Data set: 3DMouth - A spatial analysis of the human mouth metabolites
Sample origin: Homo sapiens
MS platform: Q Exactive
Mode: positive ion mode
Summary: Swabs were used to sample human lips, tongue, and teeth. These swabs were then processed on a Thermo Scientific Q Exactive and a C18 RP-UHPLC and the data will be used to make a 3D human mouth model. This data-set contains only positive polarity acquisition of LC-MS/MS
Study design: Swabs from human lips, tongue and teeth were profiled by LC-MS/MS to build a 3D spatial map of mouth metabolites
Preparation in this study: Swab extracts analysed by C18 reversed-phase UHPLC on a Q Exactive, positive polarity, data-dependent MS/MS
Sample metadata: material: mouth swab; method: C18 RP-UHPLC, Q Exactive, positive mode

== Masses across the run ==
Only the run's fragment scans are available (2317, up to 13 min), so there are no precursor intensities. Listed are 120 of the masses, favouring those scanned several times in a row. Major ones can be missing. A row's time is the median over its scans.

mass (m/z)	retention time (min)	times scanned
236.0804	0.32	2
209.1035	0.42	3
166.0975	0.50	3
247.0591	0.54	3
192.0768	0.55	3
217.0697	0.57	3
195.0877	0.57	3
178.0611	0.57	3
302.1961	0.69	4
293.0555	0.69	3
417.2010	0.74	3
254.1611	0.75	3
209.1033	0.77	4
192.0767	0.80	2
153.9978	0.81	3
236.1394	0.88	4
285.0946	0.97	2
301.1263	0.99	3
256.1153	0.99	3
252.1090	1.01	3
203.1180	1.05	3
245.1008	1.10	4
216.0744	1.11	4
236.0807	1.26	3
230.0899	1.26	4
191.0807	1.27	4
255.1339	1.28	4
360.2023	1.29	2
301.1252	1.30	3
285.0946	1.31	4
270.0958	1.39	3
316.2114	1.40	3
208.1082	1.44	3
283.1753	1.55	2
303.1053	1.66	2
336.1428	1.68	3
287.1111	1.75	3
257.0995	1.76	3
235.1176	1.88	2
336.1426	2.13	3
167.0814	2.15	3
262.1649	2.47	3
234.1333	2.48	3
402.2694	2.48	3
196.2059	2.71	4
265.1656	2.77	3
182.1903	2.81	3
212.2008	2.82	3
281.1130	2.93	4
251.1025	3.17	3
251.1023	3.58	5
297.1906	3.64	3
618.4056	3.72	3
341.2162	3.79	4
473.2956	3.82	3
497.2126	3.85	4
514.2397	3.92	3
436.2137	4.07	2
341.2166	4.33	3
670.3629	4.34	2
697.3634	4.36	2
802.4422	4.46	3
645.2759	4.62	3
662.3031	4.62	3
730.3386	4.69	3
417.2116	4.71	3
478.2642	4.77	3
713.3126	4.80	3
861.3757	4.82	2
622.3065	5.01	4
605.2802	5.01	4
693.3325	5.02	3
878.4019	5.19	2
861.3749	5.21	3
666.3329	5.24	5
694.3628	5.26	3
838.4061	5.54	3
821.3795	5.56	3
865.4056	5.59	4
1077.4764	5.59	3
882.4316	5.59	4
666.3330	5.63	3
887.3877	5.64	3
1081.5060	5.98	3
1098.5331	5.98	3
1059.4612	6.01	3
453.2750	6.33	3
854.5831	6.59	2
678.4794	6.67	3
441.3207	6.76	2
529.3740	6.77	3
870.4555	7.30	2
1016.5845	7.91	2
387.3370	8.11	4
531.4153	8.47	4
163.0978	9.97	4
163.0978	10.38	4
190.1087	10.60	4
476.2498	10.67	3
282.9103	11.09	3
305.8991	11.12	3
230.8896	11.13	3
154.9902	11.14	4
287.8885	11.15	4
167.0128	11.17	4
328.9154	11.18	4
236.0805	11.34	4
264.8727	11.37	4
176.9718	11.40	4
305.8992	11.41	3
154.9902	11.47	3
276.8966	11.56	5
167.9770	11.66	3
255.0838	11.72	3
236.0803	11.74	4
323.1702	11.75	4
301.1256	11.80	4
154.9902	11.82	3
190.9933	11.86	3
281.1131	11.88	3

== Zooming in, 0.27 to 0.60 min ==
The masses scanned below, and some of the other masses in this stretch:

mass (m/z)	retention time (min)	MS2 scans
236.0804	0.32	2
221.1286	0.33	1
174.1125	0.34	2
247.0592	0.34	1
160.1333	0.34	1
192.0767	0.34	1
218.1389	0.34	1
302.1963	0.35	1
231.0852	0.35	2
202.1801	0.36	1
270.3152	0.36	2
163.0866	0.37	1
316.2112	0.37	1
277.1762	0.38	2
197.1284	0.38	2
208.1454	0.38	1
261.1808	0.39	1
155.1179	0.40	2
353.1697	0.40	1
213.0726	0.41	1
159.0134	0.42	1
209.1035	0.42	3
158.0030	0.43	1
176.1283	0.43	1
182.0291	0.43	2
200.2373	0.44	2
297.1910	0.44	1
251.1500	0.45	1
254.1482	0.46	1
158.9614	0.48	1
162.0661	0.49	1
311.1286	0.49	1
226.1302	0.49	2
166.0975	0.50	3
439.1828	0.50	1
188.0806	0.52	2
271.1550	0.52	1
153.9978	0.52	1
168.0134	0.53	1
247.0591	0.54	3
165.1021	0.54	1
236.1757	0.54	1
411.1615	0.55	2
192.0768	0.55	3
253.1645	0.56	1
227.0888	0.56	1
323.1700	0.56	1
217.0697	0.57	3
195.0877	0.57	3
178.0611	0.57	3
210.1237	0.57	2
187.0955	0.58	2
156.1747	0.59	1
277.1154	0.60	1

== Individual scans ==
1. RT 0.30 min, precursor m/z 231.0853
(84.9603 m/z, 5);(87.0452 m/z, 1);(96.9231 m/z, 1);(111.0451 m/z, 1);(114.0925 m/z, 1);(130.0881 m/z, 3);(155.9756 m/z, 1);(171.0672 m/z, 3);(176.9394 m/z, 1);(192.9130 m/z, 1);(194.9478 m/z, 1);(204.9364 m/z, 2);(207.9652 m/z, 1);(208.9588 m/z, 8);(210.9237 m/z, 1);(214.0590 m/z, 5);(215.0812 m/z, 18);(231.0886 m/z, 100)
Precursor loses NH3 to 214.0590. Small ions: 87.0452 C4H7O2+.

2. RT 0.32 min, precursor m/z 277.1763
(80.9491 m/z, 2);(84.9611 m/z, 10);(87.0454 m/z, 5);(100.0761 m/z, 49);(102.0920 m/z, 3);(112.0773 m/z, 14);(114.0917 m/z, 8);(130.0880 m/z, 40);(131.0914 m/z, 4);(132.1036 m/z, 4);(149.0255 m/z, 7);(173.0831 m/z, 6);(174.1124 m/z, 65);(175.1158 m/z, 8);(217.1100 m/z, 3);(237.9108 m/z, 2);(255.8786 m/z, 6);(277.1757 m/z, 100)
Ion C12H25N2O5+, likely [M+H]+ of C12H24N2O5; structure open. (p = 0.90). Likely class: Oxazinanes.
Ranked candidates for C12H24N2O5 [M+H]+:
[O-][N+]1(CCOCC[N+]2([O-])CCOCC2)CCOCC1 (in silico) 15%
4-[2-(2-morpholin-4-yloxyethoxy)ethoxy]morpholine, C(CON1CCOCC1)OCCON1CCOCC1 4%
something else 81%
Assigned peaks:
87.0454 = C4H7O2+
100.0761 = C5H10NO+
102.0920 = C5H12NO+
112.0773 = C6H10NO+
114.0917 = C6H12NO+
130.0880 = C6H12NO2+
132.1036 = C6H14NO2+
174.1124 = C8H16NO3+
277.1757 = precursor

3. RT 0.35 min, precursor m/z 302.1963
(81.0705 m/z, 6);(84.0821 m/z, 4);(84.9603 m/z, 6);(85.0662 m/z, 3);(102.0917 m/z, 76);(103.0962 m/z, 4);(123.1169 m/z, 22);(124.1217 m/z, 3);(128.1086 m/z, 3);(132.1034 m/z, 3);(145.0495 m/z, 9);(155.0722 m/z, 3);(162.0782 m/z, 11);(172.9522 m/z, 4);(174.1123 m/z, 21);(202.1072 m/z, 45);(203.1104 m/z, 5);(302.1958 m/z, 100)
[M+H]+ of C15H27NO5; a weak lead is CC1(C)CC(OC(=O)CCC(=O)O)CC(C)(C)N1CCO or something close to it. (p = 0.50).
Assigned peaks:
81.0705 = C6H9+
84.0821 = C5H10N+
85.0662 = C5H9O+
102.0917 = C5H12NO+
123.1169 = C9H15+
128.1086 = C7H14NO+
132.1034 = C6H14NO2+
145.0495 = C6H9O4+
174.1123 = C8H16NO3+
202.1072 = C9H16NO4+
302.1958 = precursor

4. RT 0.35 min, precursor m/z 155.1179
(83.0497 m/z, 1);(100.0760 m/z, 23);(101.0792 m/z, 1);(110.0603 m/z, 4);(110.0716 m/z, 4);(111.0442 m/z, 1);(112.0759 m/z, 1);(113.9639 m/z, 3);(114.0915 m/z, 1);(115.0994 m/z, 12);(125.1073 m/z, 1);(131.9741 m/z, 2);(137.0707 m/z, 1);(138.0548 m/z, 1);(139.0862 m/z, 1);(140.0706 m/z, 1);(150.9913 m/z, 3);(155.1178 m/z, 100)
Ion C8H15N2O+, likely [M+H]+ of C8H14N2O; structure open. (p = 0.85).
Assigned peaks:
83.0497 = C5H7O+ loss of C3H8N2
100.0760 = C5H10NO+ loss of C3H5N
110.0603 = C6H8NO+ loss of C2H7N
112.0759 = C6H10NO+ loss of C2H5N
114.0915 = C6H12NO+ loss of C2H3N
125.1073 = C7H13N2+ loss of CH2O
139.0862 = C7H11N2O+ loss of CH4
155.1178 = precursor

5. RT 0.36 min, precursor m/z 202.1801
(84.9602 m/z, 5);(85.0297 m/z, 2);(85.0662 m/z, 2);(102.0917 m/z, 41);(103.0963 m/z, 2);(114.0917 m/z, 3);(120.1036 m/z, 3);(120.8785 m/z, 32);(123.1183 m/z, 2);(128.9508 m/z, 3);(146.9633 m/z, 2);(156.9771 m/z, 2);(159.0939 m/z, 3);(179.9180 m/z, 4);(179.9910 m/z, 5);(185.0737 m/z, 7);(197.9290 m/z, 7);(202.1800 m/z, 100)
[M+H]+ of C11H23NO2; a weak lead is 4-Hydroxy-1-(2-hydroxyethyl)-2,2,6,6-tetramethylpiperidine, CC1(C)CC(O)CC(C)(C)N1CCO or something close to it.

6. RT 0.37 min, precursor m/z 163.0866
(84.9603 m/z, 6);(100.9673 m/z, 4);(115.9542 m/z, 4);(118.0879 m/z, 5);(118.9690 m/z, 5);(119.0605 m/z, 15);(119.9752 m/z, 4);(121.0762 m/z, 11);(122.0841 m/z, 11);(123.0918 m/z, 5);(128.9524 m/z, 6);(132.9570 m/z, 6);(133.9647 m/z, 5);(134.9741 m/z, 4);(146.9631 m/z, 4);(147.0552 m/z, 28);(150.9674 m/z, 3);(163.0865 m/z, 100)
Ion C9H11N2O+, likely [M+H]+ of C9H10N2O; structure open. (p = 0.84).
Assigned peaks:
119.0605 = C7H7N2+ loss of C2H4O
121.0762 = C7H9N2+ loss of C2H2O
147.0552 = C8H7N2O+ loss of CH4
163.0865 = precursor

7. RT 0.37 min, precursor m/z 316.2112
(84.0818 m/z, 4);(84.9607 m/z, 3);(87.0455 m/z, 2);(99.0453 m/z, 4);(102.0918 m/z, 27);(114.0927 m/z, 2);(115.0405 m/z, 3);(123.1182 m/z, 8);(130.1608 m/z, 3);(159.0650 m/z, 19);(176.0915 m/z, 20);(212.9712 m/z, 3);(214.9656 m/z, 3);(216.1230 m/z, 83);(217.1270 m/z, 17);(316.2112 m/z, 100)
[M+H]+ of C16H29NO5; best candidate, uncertain: COC(=O)CCC(=O)OCCN1C(C)(C)CC(O)CC1(C)C. (p = 0.63).
Ranked candidates for C16H29NO5 [M+H]+:
COC(=O)CCC(=O)OCCN1C(C)(C)CC(O)CC1(C)C 63%
C=C(CC(=O)OC)OOCCN1C(C)(C)CC(O)CC1(C)C 6%
COC(=O)CCC(=O)OCCN1C(C)(C)CCC(O)C1(C)C 3%
something else 28%
Assigned peaks:
84.0818 = C5H10N+
99.0453 = C5H7O2+
102.0918 = C5H12NO+
115.0405 = C5H7O3+
123.1182 = C9H15+
159.0650 = C7H11O4+
176.0915 = C7H14NO4+
216.1230 = C10H18NO4+
316.2112 = precursor

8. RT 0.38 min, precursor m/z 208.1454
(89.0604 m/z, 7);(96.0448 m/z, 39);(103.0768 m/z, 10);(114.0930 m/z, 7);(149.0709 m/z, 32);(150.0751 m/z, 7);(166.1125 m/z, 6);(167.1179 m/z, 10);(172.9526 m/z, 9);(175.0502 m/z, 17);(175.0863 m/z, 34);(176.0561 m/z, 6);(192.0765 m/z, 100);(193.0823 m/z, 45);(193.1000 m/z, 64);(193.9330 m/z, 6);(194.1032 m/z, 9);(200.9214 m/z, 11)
Precursor loses C3H9N to 149.0709. Small ions: 114.0930 C6H12NO+.

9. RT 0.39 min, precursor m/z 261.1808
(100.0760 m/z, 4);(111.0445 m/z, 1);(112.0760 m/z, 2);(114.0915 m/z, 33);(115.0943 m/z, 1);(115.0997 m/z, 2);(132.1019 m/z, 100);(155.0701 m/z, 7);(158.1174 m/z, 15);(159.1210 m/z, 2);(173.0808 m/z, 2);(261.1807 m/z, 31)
Ion formula probably C12H25N2O4+. (p = 0.85).
Assigned peaks:
114.0915 = C6H12NO+
132.1019 = C6H14NO2+
158.1174 = C8H16NO2+
261.1807 = precursor

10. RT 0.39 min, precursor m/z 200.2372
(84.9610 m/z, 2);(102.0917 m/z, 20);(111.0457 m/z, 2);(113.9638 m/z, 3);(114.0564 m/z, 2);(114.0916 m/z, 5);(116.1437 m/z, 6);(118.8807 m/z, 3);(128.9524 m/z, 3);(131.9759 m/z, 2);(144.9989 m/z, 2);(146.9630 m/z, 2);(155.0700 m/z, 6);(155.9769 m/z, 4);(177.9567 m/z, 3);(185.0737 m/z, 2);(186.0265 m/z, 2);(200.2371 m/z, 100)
Ion formula probably C13H30N+. This scan alone may not settle the call.

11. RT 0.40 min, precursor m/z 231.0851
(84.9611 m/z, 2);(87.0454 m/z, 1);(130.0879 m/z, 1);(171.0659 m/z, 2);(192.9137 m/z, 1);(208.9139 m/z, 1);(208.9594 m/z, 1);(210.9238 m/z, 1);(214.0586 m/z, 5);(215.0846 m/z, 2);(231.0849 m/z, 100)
Ion formula probably C9H12N4NaO2+. This ion alone may not settle the call.

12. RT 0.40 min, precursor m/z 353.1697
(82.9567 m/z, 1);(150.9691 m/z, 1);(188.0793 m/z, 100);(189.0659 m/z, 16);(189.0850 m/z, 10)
Ion C16H22N6NaO2+, likely [2M+Na]+ of C8H11N3O; structure open. This ion alone may not settle the call. (p = 0.80).
Assigned peaks:
188.0793 = C8H11N3NaO+
189.0659 = C10H9N2O2+

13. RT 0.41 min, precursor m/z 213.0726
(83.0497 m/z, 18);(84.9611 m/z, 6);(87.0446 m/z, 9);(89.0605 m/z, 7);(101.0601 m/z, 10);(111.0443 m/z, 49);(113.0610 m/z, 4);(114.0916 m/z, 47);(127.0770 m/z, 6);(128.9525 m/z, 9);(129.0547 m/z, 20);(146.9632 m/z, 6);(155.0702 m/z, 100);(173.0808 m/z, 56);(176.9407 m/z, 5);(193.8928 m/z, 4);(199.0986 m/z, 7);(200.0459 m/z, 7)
Ion formula probably C8H14NaO5+. (p = 0.66).
Ranked candidates for C8H14O5 [M+Na]+:
6-(2-hydroxyethoxy)-6-oxohexanoic acid, O=C(O)CCCCC(=O)OCCO 38%
2-hydroxyethyl 3-(2-hydroxyethoxy)-2-methylprop-2-enoate, CC(=COCCO)C(=O)OCCO 4%
something else 58%
Assigned peaks:
83.0497 = C5H7O+
87.0446 = C4H7O2+
89.0605 = C4H9O2+
101.0601 = C5H9O2+
111.0443 = C6H7O2+
127.0770 = C7H11O2+ loss of CH3NaO3
129.0547 = C6H9O3+ loss of C2H5NaO2
173.0808 = C8H13O4+ loss of HNaO

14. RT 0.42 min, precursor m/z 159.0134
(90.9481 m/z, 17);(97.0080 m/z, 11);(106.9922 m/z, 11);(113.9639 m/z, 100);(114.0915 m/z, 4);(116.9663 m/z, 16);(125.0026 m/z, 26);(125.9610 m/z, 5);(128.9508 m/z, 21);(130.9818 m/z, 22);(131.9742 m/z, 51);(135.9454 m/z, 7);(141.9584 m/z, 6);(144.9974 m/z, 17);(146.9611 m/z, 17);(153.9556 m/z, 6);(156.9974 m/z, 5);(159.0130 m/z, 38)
Likely inorganic or metal-containing ion. (p = 0.80)

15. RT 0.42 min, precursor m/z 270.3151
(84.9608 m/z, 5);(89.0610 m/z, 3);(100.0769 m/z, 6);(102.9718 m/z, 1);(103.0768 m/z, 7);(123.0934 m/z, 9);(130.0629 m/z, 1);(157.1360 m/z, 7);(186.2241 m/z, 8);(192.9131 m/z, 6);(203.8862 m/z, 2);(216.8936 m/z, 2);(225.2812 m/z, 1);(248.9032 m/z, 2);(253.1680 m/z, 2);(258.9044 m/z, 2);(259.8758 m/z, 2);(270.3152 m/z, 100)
Ion formula probably C18H40N+.

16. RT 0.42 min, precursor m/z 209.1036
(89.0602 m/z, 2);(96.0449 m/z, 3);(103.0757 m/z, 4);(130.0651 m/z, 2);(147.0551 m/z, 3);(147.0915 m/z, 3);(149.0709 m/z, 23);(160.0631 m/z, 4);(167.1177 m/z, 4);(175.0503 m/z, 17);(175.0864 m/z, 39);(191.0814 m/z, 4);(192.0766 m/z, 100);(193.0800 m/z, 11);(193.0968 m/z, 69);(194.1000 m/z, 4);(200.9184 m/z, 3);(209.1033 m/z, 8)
Ion C9H13N4O2+, likely [M+H]+ of C9H12N4O2; structure open. Much of the strong signal is not assigned to this ion.

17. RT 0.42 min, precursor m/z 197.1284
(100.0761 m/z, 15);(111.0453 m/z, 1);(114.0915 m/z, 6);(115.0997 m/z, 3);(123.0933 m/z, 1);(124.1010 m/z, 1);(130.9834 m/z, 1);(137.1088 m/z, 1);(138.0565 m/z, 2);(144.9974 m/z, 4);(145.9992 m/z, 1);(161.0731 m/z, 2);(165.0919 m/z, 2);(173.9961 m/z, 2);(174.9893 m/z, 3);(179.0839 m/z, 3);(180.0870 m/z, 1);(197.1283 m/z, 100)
Ion formula probably C10H17N2O2+. (p = 0.75).
Assigned peaks:
100.0761 = C5H10NO+ loss of C5H7NO
111.0453 = C6H7O2+ loss of C4H10N2
114.0915 = C6H12NO+ loss of C4H5NO
123.0933 = C7H11N2+ loss of C3H6O2
137.1088 = C8H13N2+ loss of C2H4O2
138.0565 = C7H8NO2+ loss of C3H9N
197.1283 = precursor

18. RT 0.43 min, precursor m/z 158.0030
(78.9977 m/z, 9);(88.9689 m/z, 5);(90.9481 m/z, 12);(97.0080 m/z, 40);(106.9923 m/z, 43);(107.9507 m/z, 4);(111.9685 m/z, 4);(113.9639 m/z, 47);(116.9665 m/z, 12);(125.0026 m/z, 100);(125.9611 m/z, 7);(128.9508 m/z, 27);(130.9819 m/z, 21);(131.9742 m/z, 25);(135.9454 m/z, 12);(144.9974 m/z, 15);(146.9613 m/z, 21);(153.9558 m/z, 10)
Likely inorganic or metal-containing ion. (p = 0.80)

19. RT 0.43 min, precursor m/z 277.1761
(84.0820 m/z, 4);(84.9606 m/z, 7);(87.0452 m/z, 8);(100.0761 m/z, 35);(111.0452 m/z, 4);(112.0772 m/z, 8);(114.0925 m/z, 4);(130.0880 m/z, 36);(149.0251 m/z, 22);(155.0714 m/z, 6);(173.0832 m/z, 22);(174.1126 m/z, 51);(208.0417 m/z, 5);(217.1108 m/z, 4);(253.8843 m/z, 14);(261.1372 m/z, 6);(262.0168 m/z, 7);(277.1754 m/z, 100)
Ion C12H25N2O5+, likely [M+H]+ of C12H24N2O5; structure open. (p = 0.86). Likely class: Oxazinanes. This scan alone may not settle the call.
Ranked candidates for C12H24N2O5 [M+H]+:
[O-][N+]1(CCOCC[N+]2([O-])CCOCC2)CCOCC1 (in silico) 13%
4-[2-(2-morpholin-4-yloxyethoxy)ethoxy]morpholine, C(CON1CCOCC1)OCCON1CCOCC1 3%
something else 84%
Assigned peaks:
84.0820 = C5H10N+
87.0452 = C4H7O2+
100.0761 = C5H10NO+
111.0452 = C6H7O2+
112.0772 = C6H10NO+
114.0925 = C6H12NO+
130.0880 = C6H12NO2+
149.0251 = C8H5O3+
174.1126 = C8H16NO3+
277.1754 = precursor

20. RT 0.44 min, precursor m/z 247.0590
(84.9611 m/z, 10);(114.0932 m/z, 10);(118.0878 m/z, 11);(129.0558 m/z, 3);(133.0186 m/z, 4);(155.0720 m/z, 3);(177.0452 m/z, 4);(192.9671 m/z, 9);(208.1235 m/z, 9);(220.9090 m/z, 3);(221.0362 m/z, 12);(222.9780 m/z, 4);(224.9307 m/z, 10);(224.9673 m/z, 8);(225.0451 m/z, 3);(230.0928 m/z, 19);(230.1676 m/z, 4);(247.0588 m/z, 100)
Ion formula probably C9H12KN4O2+. This ion alone may not settle the call.

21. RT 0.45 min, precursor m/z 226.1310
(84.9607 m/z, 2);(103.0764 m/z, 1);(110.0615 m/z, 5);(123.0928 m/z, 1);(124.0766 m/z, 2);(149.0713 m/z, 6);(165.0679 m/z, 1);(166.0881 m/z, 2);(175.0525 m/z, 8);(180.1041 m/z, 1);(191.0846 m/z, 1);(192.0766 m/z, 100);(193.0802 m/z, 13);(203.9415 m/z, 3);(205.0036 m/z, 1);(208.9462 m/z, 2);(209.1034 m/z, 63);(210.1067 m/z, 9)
Elutes with scan 16, and the two masses fit one molecule, C9H12N4O2, as [M+H]+ there and [M+NH4]+ here. That would make the ion C9H16N5O2+.

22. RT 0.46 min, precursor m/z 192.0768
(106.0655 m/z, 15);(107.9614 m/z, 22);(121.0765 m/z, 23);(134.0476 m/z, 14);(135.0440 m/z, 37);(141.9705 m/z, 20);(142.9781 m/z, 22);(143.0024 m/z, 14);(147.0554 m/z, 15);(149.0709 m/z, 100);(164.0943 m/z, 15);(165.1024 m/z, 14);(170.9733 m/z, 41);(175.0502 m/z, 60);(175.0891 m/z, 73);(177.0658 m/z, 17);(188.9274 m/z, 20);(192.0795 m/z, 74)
Precursor loses NH3 to 175.0502, HNCO to 149.0709, CH3NO to 147.0554. Small ions: 106.0655 C7H8N+.

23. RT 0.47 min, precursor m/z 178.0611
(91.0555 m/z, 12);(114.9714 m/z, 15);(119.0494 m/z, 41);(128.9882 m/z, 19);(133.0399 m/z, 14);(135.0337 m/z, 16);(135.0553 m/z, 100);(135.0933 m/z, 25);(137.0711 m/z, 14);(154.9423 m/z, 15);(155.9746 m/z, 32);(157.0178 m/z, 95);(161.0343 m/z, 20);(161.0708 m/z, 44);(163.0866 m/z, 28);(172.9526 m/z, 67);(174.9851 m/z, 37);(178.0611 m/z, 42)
Ion C8H8N3O2+, likely [M+H]+ of C8H7N3O2; structure open. Much of the strong signal is not assigned to this ion.

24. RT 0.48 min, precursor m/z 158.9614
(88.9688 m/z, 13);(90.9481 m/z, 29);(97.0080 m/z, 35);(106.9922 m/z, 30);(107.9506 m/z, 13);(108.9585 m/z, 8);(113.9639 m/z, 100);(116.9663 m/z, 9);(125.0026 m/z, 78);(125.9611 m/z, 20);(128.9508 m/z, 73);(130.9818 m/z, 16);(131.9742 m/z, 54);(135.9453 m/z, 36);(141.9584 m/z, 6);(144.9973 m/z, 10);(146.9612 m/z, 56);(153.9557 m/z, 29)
Likely salt cluster ion. (p = 0.80)

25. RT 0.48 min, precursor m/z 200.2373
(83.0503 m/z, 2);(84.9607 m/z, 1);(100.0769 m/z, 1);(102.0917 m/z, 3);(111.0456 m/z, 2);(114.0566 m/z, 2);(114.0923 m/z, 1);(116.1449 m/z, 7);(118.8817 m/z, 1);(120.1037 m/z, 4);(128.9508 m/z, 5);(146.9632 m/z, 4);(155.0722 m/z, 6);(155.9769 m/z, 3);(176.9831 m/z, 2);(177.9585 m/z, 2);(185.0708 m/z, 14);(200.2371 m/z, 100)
Ion formula probably C13H30N+.

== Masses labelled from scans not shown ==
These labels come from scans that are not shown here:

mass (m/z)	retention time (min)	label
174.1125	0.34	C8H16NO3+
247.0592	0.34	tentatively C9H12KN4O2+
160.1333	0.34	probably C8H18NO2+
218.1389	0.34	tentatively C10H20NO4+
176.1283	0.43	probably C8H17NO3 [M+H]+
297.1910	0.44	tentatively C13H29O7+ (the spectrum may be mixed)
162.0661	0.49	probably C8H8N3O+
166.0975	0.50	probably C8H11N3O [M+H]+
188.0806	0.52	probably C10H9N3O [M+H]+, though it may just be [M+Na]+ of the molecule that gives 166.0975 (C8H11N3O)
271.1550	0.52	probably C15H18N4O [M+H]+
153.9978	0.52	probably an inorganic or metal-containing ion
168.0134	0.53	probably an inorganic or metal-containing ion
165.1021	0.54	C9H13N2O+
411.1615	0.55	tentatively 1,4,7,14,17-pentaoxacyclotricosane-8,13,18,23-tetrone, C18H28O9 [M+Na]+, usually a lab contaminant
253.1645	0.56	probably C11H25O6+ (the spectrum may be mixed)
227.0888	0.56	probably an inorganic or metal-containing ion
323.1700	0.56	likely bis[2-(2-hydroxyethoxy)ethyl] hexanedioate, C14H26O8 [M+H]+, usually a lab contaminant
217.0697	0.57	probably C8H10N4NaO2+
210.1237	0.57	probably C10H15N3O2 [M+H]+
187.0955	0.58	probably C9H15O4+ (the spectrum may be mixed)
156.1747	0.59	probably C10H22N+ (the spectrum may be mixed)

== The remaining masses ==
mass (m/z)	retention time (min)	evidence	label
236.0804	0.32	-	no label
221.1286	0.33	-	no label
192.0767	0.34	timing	probably [M+H-NH3]+ of the molecule that gives 209.1035 (C9H12N4O2)
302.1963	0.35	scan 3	tentatively CC1(C)CC(OC(=O)CCC(=O)O)CC(C)(C)N1CCO or an isomer, C15H27NO5 [M+H]+, usually a lab contaminant
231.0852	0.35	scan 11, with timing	probably [M+Na]+ of the molecule that gives 209.1035 (C9H12N4O2)
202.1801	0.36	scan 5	tentatively 4-Hydroxy-1-(2-hydroxyethyl)-2,2,6,6-tetramethylpiperidine or an isomer, C11H23NO2 [M+H]+, usually a lab contaminant
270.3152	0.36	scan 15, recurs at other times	tentatively C18H40N+ (perhaps background, or a peak's tail)
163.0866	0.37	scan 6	probably C9H10N2O [M+H]+
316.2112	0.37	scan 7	tentatively COC(=O)CCC(=O)OCCN1C(C)(C)CC(O)CC1(C)C, C16H29NO5 [M+H]+, usually a lab contaminant
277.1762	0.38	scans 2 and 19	probably C12H24N2O5 [M+H]+
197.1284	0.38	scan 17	tentatively C10H17N2O2+
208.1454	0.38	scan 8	no label
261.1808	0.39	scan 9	tentatively C12H25N2O4+
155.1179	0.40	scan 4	probably C8H14N2O [M+H]+
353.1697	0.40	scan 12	probably C8H11N3O [2M+Na]+
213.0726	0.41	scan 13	tentatively C8H14NaO5+
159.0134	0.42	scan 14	probably an inorganic or metal-containing ion
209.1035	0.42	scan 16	probably C9H12N4O2 [M+H]+ (the spectrum may be mixed)
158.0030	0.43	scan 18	probably an inorganic or metal-containing ion
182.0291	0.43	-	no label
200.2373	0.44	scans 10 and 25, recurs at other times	tentatively C13H30N+ (perhaps background, or a peak's tail)
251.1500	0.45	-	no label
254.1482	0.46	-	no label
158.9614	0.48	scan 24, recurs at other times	probably a salt cluster ion (perhaps background, or a peak's tail)
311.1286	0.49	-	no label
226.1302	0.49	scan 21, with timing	probably [M+NH4]+ of the molecule that gives 209.1035 (C9H12N4O2)
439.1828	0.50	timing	probably [2M+Na]+ of the molecule that gives 209.1035 (C9H12N4O2)
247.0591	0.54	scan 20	tentatively C9H12KN4O2+
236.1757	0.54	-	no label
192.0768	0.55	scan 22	no label
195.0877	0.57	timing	probably [M+NH4]+ of the molecule that gives 178.0611 (C8H7N3O2)
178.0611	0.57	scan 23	probably C8H7N3O2 [M+H]+ (the spectrum may be mixed)
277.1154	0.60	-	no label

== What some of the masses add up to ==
- At 0.42 min, 5 masses probably come from one molecule, C9H12N4O2: 209.1035 [M+H]+, 231.0852 [M+Na]+, 226.1302 [M+NH4]+, 439.1828 [2M+Na]+ and 192.0767 [M+H-NH3]+.
- At 0.57 min, 2 masses probably come from one molecule, C8H7N3O2: 178.0611 [M+H]+ and 195.0877 [M+NH4]+.